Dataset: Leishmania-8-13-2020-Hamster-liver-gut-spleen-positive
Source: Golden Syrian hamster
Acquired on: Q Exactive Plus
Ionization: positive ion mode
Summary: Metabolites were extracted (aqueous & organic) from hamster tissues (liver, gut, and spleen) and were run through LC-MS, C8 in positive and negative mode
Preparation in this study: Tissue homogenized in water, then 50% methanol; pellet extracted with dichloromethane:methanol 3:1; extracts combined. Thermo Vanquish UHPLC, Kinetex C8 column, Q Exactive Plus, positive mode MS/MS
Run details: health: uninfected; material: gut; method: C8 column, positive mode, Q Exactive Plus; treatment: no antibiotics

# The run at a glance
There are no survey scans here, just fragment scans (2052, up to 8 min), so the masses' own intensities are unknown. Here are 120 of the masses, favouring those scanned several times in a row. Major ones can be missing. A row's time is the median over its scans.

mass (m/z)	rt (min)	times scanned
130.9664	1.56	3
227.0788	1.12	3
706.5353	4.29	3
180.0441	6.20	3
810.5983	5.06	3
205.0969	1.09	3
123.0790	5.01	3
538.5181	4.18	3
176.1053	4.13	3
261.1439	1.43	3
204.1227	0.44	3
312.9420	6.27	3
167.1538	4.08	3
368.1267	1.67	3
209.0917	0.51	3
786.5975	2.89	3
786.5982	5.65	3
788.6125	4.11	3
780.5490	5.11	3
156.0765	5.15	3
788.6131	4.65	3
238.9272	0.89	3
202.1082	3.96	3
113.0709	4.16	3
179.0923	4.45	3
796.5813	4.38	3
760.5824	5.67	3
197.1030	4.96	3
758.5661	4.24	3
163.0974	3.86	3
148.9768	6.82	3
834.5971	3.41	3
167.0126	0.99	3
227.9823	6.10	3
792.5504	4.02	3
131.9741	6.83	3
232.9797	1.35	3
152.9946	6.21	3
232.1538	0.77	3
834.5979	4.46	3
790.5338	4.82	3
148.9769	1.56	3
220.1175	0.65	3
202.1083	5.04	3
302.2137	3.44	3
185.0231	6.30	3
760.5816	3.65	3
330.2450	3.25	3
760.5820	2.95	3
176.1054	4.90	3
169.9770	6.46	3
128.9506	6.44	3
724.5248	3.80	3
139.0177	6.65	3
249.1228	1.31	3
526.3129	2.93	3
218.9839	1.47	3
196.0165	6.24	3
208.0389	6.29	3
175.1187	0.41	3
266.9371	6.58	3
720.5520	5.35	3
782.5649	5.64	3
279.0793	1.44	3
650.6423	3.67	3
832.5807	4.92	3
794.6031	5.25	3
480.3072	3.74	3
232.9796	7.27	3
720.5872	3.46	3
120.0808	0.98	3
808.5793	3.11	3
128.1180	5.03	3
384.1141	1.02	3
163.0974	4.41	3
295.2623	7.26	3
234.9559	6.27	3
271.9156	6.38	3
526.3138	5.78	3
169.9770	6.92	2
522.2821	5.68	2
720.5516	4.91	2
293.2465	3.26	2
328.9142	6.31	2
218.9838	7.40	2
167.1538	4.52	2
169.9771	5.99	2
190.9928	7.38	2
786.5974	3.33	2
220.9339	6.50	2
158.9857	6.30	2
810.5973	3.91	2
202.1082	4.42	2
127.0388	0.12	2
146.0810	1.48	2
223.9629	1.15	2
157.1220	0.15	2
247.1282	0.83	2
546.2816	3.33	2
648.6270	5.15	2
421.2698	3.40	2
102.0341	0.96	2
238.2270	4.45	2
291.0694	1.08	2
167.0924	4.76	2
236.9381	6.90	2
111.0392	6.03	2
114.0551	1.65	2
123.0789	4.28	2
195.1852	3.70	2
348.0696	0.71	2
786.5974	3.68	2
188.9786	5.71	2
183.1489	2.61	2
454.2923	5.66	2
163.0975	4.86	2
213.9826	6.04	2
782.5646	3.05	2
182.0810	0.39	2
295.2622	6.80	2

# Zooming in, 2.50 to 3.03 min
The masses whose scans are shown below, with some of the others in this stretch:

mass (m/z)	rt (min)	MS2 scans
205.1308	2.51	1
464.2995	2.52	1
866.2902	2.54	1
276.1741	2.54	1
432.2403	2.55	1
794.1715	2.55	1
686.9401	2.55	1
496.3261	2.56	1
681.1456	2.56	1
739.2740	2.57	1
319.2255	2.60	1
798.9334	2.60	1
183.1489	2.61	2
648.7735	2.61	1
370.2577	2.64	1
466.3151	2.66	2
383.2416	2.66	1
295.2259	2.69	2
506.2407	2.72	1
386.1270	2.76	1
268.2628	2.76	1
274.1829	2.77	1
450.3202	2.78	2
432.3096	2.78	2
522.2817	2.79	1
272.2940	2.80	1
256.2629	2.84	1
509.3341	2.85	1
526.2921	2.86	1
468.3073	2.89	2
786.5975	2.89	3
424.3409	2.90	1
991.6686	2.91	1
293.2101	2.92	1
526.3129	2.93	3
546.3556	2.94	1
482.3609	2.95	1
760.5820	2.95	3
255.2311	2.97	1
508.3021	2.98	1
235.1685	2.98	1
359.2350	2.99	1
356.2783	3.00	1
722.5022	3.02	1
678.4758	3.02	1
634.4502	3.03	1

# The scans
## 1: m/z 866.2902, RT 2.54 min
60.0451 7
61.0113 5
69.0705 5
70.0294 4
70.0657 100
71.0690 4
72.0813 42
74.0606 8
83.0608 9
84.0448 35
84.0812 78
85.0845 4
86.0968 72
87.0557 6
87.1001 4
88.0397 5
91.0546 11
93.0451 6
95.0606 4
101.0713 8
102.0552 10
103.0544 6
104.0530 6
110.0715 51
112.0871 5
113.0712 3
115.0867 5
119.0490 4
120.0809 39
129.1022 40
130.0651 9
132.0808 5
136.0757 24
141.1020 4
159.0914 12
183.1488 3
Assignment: Small ions: 159.0914 C10H11N2+, 132.0808 C9H10N+, 130.0651 C9H8N+, 120.0809 C8H10N+, 112.0871 C5H10N3+, 110.0715 C5H8N3+, 103.0544 C8H7+, 102.0552 C4H8NO2+, 101.0713 C4H9N2O+, 93.0451 C5H5N2+, 91.0546 C7H7+, 87.0557 C3H7N2O+, 86.0968 C5H12N+, 84.0812 C5H10N+, 84.0448 C4H6NO+, 83.0608 C4H7N2+, 74.0606 C3H8NO+, 72.0813 C4H10N+, 70.0657 C4H8N+, 69.0705 C5H9+, 60.0451 C2H6NO+. Commonly read as 120.0809 (phenylalanine immonium), 110.0715 (histidine immonium), 86.0968 (leucine or isoleucine immonium), though other structures fit.

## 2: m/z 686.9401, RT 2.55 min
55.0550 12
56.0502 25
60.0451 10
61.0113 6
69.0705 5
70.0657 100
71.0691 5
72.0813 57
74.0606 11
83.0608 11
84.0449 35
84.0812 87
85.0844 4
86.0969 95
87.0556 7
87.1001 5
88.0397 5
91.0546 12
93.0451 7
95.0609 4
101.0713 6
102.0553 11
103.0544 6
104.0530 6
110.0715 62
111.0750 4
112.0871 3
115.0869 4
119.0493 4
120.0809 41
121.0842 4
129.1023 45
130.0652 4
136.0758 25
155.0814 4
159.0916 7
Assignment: Small ions: 159.0916 C10H11N2+, 120.0809 C8H10N+, 110.0715 C5H8N3+, 103.0544 C8H7+, 102.0553 C4H8NO2+, 101.0713 C4H9N2O+, 93.0451 C5H5N2+, 91.0546 C7H7+, 87.0556 C3H7N2O+, 86.0969 C5H12N+, 84.0812 C5H10N+, 84.0449 C4H6NO+, 83.0608 C4H7N2+, 74.0606 C3H8NO+, 72.0813 C4H10N+, 70.0657 C4H8N+, 69.0705 C5H9+, 60.0451 C2H6NO+, 56.0502 C3H6N+, 55.0550 C4H7+. Commonly read as 120.0809 (phenylalanine immonium), 110.0715 (histidine immonium), 86.0969 (leucine or isoleucine immonium), though other structures fit.

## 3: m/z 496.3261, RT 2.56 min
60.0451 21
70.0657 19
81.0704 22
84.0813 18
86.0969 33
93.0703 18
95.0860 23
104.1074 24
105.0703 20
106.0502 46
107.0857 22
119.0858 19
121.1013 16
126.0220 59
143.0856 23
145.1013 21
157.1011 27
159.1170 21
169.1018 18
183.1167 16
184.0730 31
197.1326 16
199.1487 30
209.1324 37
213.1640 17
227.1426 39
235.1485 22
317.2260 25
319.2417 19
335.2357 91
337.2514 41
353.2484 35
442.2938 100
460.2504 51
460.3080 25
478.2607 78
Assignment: Neutral losses: 2 H2O to 460.3080. Small ions: 169.1018 C13H13+, 159.1170 C12H15+, 157.1011 C12H13+, 145.1013 C11H13+, 143.0856 C11H11+, 121.1013 C9H13+, 119.0858 C9H11+, 107.0857 C8H11+, 106.0502 C3H8NO3+, 105.0703 C8H9+, 104.1074 C5H14NO+, 95.0860 C7H11+, 93.0703 C7H9+, 86.0969 C5H12N+, 84.0813 C5H10N+, 81.0704 C6H9+, 70.0657 C4H8N+, 60.0451 C2H6NO+. Commonly read as 104.1074 (choline), 84.0813 (lysine or pipecolate immonium), 70.0657 (proline immonium), though other structures fit.

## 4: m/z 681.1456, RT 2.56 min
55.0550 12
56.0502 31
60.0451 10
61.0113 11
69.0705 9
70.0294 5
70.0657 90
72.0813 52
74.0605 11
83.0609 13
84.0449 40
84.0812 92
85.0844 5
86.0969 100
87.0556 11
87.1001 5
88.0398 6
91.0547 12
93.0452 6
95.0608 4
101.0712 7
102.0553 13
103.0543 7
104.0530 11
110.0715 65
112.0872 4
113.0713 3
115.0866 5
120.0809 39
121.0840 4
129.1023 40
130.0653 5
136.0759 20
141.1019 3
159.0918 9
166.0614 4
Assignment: Small ions: 159.0918 C10H11N2+, 130.0653 C9H8N+, 120.0809 C8H10N+, 115.0866 C5H11N2O+, 110.0715 C5H8N3+, 103.0543 C8H7+, 102.0553 C4H8NO2+, 101.0712 C4H9N2O+, 93.0452 C5H5N2+, 91.0547 C7H7+, 88.0398 C3H6NO2+, 87.0556 C3H7N2O+, 86.0969 C5H12N+, 84.0812 C5H10N+, 84.0449 C4H6NO+, 83.0609 C4H7N2+, 74.0605 C3H8NO+, 72.0813 C4H10N+, 70.0657 C4H8N+, 70.0294 C3H4NO+, 69.0705 C5H9+, 60.0451 C2H6NO+, 56.0502 C3H6N+, 55.0550 C4H7+. Commonly read as 120.0809 (phenylalanine immonium), 110.0715 (histidine immonium), 86.0969 (leucine or isoleucine immonium), though other structures fit.

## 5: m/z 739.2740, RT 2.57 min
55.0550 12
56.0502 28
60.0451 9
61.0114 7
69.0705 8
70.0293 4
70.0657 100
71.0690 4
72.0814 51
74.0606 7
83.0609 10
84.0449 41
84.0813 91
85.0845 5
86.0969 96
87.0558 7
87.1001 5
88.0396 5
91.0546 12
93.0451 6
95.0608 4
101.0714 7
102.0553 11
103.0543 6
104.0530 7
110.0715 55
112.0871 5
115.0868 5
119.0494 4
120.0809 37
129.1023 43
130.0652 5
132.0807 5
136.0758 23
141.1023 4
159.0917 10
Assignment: Small ions: 159.0917 C10H11N2+, 130.0652 C9H8N+, 120.0809 C8H10N+, 115.0868 C5H11N2O+, 112.0871 C5H10N3+, 110.0715 C5H8N3+, 103.0543 C8H7+, 102.0553 C4H8NO2+, 101.0714 C4H9N2O+, 93.0451 C5H5N2+, 91.0546 C7H7+, 88.0396 C3H6NO2+, 87.0558 C3H7N2O+, 86.0969 C5H12N+, 84.0813 C5H10N+, 84.0449 C4H6NO+, 83.0609 C4H7N2+, 74.0606 C3H8NO+, 72.0814 C4H10N+, 70.0657 C4H8N+, 69.0705 C5H9+, 60.0451 C2H6NO+, 56.0502 C3H6N+, 55.0550 C4H7+. Commonly read as 120.0809 (phenylalanine immonium), 110.0715 (histidine immonium), 86.0969 (leucine or isoleucine immonium), though other structures fit.

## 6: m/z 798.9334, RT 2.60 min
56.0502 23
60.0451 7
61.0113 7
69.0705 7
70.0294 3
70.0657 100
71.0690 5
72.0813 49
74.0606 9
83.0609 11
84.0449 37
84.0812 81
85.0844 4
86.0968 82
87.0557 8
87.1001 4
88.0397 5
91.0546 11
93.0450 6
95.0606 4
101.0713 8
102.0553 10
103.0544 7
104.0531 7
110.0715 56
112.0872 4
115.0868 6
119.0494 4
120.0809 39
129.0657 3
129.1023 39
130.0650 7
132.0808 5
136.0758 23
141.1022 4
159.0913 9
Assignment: Small ions: 130.0650 C9H8N+, 120.0809 C8H10N+, 115.0868 C5H11N2O+, 110.0715 C5H8N3+, 103.0544 C8H7+, 102.0553 C4H8NO2+, 101.0713 C4H9N2O+, 93.0450 C5H5N2+, 91.0546 C7H7+, 88.0397 C3H6NO2+, 87.0557 C3H7N2O+, 86.0968 C5H12N+, 84.0812 C5H10N+, 84.0449 C4H6NO+, 83.0609 C4H7N2+, 74.0606 C3H8NO+, 72.0813 C4H10N+, 70.0657 C4H8N+, 69.0705 C5H9+, 60.0451 C2H6NO+, 56.0502 C3H6N+. Commonly read as 120.0809 (phenylalanine immonium), 110.0715 (histidine immonium), 86.0968 (leucine or isoleucine immonium), though other structures fit.

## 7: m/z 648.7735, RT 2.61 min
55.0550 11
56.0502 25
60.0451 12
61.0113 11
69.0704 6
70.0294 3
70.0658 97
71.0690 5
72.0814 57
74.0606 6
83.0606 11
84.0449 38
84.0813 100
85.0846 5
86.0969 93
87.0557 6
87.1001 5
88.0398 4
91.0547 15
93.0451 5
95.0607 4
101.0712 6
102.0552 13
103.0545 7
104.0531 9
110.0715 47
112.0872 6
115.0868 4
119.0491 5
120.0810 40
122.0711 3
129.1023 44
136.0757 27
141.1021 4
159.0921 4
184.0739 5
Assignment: Small ions: 120.0810 C8H10N+, 112.0872 C5H10N3+, 110.0715 C5H8N3+, 103.0545 C8H7+, 102.0552 C4H8NO2+, 101.0712 C4H9N2O+, 93.0451 C5H5N2+, 91.0547 C7H7+, 87.0557 C3H7N2O+, 86.0969 C5H12N+, 84.0813 C5H10N+, 84.0449 C4H6NO+, 83.0606 C4H7N2+, 74.0606 C3H8NO+, 72.0814 C4H10N+, 70.0658 C4H8N+, 69.0704 C5H9+, 60.0451 C2H6NO+, 56.0502 C3H6N+, 55.0550 C4H7+. Commonly read as 120.0810 (phenylalanine immonium), 110.0715 (histidine immonium), 84.0813 (lysine or pipecolate immonium), though other structures fit.

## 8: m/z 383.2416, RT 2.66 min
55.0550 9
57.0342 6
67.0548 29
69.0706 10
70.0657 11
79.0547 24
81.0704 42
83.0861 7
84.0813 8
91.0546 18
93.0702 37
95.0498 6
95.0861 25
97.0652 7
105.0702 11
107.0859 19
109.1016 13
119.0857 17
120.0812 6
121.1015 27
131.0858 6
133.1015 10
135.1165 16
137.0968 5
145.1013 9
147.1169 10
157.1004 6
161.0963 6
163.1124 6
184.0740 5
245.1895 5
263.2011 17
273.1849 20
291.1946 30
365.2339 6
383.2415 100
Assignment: Neutral losses: H2O to 365.2339. Small ions: 163.1124 C11H15O+, 147.1169 C11H15+, 145.1013 C11H13+, 137.0968 C9H13O+, 135.1165 C10H15+, 133.1015 C10H13+, 131.0858 C10H11+, 121.1015 C9H13+, 120.0812 C8H10N+, 119.0857 C9H11+, 109.1016 C8H13+, 107.0859 C8H11+, 105.0702 C8H9+, 97.0652 C6H9O+, 95.0861 C7H11+, 95.0498 C6H7O+, 93.0702 C7H9+, 91.0546 C7H7+, 84.0813 C5H10N+, 83.0861 C6H11+, 81.0704 C6H9+, 79.0547 C6H7+, 70.0657 C4H8N+, 69.0706 C5H9+, 67.0548 C5H7+, 57.0342 C3H5O+, 55.0550 C4H7+. Commonly read as 91.0546 (benzyl or tropylium), 84.0813 (lysine or pipecolate immonium), 70.0657 (proline immonium), though other structures fit.

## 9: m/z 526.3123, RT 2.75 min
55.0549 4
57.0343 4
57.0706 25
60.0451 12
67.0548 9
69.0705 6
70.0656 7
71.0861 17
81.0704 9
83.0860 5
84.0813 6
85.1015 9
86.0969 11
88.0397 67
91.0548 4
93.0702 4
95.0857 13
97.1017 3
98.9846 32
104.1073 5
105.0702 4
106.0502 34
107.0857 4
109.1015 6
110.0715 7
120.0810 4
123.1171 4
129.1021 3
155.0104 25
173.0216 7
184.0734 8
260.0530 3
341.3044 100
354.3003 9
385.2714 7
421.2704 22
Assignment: Lipid LPS 18:0 (C24H48NO9P, [M+H]+); chains and positions are not fixed. (p = 0.93).
Peak formulas, by exact mass:
  57.0343 C3H5O+
  57.0706 C4H9+
  60.0451 C2H6NO+
  67.0548 C5H7+
  69.0705 C5H9+
  70.0656 C4H8N+
  71.0861 C5H11+
  81.0704 C6H9+
  83.0860 C6H11+
  84.0813 C5H10N+
  85.1015 C6H13+
  86.0969 C5H12N+
  88.0397 C3H6NO2+
  91.0548 C7H7+
  95.0857 C7H11+
  98.9846 H4O4P+
  104.1073 C5H14NO+
  106.0502 C3H8NO3+
  109.1015 C8H13+
  120.0810 C8H10N+
  155.0104 C3H8O5P+
  173.0216 C3H10O6P+
  184.0734 C5H15NO4P+
  341.3044 C21H41O3+
  354.3003 C21H40NO3+
  385.2714 C18H42O6P+
  421.2704 C21H42O6P+

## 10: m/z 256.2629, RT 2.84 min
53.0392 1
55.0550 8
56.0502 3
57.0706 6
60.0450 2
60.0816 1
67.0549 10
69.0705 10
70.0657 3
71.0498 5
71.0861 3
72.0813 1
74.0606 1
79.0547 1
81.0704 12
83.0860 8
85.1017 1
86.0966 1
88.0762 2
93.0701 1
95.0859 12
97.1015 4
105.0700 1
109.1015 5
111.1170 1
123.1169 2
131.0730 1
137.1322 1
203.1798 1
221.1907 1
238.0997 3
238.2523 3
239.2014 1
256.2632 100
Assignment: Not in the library, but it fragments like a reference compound (CCCCCCCCCCCCCC(=O)CN) offset by +14.0157 = +CH2. 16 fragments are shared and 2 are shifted. That gives C16H33NO ([M+H]+). Reads as one more CH2 (methylated form or homolog).
Peak formulas, by exact mass:
  55.0550 C4H7+
  56.0502 C3H6N+
  57.0706 C4H9+
  60.0450 C2H6NO+
  67.0549 C5H7+
  69.0705 C5H9+
  70.0657 C4H8N+
  71.0498 C4H7O+
  71.0861 C5H11+
  74.0606 C3H8NO+
  79.0547 C6H7+
  81.0704 C6H9+
  83.0860 C6H11+
  85.1017 C6H13+
  93.0701 C7H9+
  95.0859 C7H11+
  97.1015 C7H13+
  109.1015 C8H13+
  111.1170 C8H15+
  123.1169 C9H15+
  137.1322 C10H17+
  256.2632 C16H34NO+ (precursor)

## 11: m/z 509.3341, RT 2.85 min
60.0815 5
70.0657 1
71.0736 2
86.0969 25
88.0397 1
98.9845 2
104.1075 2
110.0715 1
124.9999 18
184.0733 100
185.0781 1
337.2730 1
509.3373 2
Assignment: Composition C24H50N2O7P+; not identified further. (p = 0.95).
Candidates for C24H49N2O7P [M+H]+, with the chance of each:
  CCCCCCCCCCCCCCCC(=O)NC(COP(=O)([O-])OCC[N+](C)(C)C)C(=O)O, p=0.14
  none of these, p=0.86
Peak formulas, by exact mass:
  60.0815 C3H10N+
  86.0969 C5H12N+
  124.9999 C2H6O4P+
  184.0733 C5H15NO4P+
  509.3373 C24H50N2O7P+ (precursor)

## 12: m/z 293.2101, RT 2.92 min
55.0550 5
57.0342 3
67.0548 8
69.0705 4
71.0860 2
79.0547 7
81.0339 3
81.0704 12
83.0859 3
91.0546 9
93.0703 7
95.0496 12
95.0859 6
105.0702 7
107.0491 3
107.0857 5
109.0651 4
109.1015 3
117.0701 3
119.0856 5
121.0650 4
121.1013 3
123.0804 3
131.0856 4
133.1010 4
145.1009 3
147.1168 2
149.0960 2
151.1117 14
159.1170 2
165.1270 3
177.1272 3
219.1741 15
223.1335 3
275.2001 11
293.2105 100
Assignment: Composition C18H29O3+; not identified further. (p = 1.00).
Peak formulas, by exact mass:
  55.0550 C4H7+
  57.0342 C3H5O+
  67.0548 C5H7+
  69.0705 C5H9+
  71.0860 C5H11+
  79.0547 C6H7+
  81.0339 C5H5O+
  81.0704 C6H9+
  83.0859 C6H11+
  91.0546 C7H7+
  93.0703 C7H9+
  95.0496 C6H7O+
  95.0859 C7H11+
  105.0702 C8H9+
  107.0491 C7H7O+
  107.0857 C8H11+
  109.0651 C7H9O+
  109.1015 C8H13+
  117.0701 C9H9+
  119.0856 C9H11+
  121.0650 C8H9O+
  121.1013 C9H13+
  123.0804 C8H11O+
  131.0856 C10H11+
  133.1010 C10H13+
  145.1009 C11H13+
  147.1168 C11H15+
  149.0960 C10H13O+
  151.1117 C10H15O+
  159.1170 C12H15+
  165.1270 C11H17O+
  177.1272 C12H17O+
  219.1741 C15H23O+ loss of C3H6O2
  223.1335 C13H19O3+ loss of C5H10
  275.2001 C18H27O2+ loss of H2O
  293.2105 C18H29O3+ (precursor)

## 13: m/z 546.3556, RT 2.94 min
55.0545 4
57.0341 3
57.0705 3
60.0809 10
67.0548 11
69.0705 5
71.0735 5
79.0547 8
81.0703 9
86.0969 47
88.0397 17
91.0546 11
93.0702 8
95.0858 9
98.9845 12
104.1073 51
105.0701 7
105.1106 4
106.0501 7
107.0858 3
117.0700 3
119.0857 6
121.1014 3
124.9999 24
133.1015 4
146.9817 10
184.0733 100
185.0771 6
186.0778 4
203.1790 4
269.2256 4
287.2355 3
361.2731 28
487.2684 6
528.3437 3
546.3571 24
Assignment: A weak lead: LPC 20:3, C28H52NO7P, [M+H]+. (p = 0.59).
Peak formulas, by exact mass:
  55.0545 C4H7+
  60.0809 C3H10N+
  67.0548 C5H7+
  69.0705 C5H9+
  79.0547 C6H7+
  81.0703 C6H9+
  86.0969 C5H12N+
  88.0397 C3H6NO2+
  91.0546 C7H7+
  93.0702 C7H9+
  95.0858 C7H11+
  98.9845 H4O4P+
  104.1073 C5H14NO+
  105.0701 C8H9+
  106.0501 C3H8NO3+
  119.0857 C9H11+
  124.9999 C2H6O4P+
  184.0733 C5H15NO4P+
  361.2731 C23H37O3+
  546.3571 C28H53NO7P+ (precursor)

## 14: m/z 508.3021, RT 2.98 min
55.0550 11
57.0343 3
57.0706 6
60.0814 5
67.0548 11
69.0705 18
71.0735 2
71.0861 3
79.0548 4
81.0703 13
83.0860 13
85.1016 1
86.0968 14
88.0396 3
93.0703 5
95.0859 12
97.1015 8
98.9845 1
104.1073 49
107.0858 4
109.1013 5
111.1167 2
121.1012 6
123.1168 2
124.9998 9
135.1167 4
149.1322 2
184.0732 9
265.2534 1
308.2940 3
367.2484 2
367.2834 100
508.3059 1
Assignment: This mass peaks at the same time as that of scan 9, and the two masses fit one molecule, C24H48NO9P, as [M+H]+ there and [M+H-H2O]+ here. That would make the ion C24H47NO8P+.
Peak formulas, by exact mass:
  55.0550 C4H7+
  57.0706 C4H9+
  60.0814 C3H10N+
  67.0548 C5H7+
  69.0705 C5H9+
  79.0548 C6H7+
  81.0703 C6H9+
  83.0860 C6H11+
  86.0968 C5H12N+
  93.0703 C7H9+
  95.0859 C7H11+
  97.1015 C7H13+
  104.1073 C5H14NO+
  109.1013 C8H13+
  121.1012 C9H13+
  124.9998 C2H6O4P+
  135.1167 C10H15+
  184.0732 C5H15NO4P+
  367.2834 C22H39O4+
  508.3059 C24H47NO8P+ (precursor)

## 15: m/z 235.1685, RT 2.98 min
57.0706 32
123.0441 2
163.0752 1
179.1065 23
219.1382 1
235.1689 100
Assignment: Composition C15H23O2+; not identified further. (p = 1.00).
Peak formulas, by exact mass:
  57.0706 C4H9+
  123.0441 C7H7O2+
  179.1065 C11H15O2+ loss of C4H8
  235.1689 C15H23O2+ (precursor)

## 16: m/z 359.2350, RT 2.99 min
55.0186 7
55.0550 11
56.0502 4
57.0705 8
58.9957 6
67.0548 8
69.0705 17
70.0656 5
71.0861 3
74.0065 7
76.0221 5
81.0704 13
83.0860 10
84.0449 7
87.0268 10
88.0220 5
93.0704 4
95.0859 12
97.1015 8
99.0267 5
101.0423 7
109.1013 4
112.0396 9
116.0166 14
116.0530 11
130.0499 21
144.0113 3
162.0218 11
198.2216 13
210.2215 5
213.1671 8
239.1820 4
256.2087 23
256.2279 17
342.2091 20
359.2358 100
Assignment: Ion formula probably C18H35N2O3S+. (p = 0.52).
Peak formulas, by exact mass:
  55.0186 C3H3O+
  55.0550 C4H7+
  56.0502 C3H6N+
  57.0705 C4H9+
  58.9957 C2H3S+
  67.0548 C5H7+
  69.0705 C5H9+
  70.0656 C4H8N+
  71.0861 C5H11+
  74.0065 C2H4NS+
  76.0221 C2H6NS+
  81.0704 C6H9+
  83.0860 C6H11+
  84.0449 C4H6NO+
  87.0268 C4H7S+
  88.0220 C3H6NS+
  93.0704 C7H9+
  95.0859 C7H11+
  97.1015 C7H13+
  99.0267 C5H7S+
  101.0423 C5H9S+
  109.1013 C8H13+
  112.0396 C5H6NO2+
  116.0166 C4H6NOS+
  116.0530 C5H10NS+
  130.0499 C5H8NO3+
  144.0113 C5H6NO2S+
  198.2216 C13H28N+
  210.2215 C14H28N+
  213.1671 C13H25S+
  256.2087 C15H30NS+
  256.2279 C15H30NO2+
  342.2091 C18H32NO3S+ loss of NH3
  359.2358 C18H35N2O3S+ (precursor)

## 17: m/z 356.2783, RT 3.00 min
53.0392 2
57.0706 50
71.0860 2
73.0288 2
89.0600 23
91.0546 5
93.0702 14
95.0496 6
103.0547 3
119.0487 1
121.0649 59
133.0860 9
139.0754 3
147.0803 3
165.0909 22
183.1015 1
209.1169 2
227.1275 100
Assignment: Composition C20H38NO4+; not identified further. (p = 1.00). Class: Benzene and substituted derivatives.
Peak formulas, by exact mass:
  57.0706 C4H9+
  91.0546 C7H7+
  93.0702 C7H9+
  95.0496 C6H7O+
  121.0649 C8H9O+
  165.0909 C10H13O2+
  227.1275 C12H19O4+

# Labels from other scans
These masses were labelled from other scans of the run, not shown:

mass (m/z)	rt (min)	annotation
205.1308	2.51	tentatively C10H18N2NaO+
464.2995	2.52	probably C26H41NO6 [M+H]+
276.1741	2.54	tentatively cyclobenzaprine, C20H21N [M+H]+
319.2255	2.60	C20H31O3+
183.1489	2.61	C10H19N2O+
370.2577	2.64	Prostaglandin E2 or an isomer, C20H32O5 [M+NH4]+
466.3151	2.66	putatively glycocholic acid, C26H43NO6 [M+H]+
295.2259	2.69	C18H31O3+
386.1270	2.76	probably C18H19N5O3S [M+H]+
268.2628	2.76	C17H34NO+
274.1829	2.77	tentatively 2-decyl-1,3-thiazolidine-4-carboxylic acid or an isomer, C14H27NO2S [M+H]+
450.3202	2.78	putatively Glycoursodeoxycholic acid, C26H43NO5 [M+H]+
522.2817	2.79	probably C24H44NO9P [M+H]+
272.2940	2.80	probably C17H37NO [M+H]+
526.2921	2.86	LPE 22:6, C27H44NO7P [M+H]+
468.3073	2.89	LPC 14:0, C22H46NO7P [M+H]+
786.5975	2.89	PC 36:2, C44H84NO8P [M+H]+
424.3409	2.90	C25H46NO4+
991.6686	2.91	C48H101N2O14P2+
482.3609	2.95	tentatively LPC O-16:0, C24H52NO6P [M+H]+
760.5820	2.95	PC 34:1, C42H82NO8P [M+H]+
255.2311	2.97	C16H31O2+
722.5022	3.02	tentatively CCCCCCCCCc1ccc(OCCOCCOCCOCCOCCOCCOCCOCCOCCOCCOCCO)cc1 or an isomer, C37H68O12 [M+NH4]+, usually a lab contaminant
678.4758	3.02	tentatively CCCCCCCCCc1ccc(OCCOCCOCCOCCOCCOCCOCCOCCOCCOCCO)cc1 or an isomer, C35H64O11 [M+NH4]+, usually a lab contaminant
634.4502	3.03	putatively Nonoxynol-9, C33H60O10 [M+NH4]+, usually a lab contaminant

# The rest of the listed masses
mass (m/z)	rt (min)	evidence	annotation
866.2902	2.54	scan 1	unknown
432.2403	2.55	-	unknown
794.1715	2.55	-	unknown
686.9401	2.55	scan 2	unknown
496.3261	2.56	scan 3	unknown
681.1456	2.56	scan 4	unknown
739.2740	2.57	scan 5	unknown
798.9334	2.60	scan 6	unknown
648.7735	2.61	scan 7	unknown
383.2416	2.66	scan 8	unknown
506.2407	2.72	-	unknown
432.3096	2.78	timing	probably [M+H-H2O]+ of the molecule that gives 450.3202 (putatively Glycoursodeoxycholic acid)
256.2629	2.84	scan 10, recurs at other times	probably C16H33NO [M+H]+ (perhaps background, or a peak's tail)
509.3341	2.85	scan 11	C24H50N2O7P+
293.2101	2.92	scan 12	C18H29O3+
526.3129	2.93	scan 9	LPS 18:0, C24H48NO9P [M+H]+
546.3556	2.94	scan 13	tentatively LPC 20:3, C28H52NO7P [M+H]+
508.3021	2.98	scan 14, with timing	probably [M+H-H2O]+ of the molecule that gives 526.3129 (LPS 18:0)
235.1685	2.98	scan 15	C15H23O2+
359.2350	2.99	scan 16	tentatively C18H35N2O3S+
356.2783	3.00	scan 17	C20H38NO4+

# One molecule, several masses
- At 2.78 min, 2 masses probably come from one molecule, putatively Glycoursodeoxycholic acid (C26H43NO5): 450.3202 [M+H]+ and 432.3096 [M+H-H2O]+.
- At 2.93 min, 2 masses probably come from one molecule, LPS 18:0 (C24H48NO9P): 526.3129 [M+H]+ and 508.3021 [M+H-H2O]+.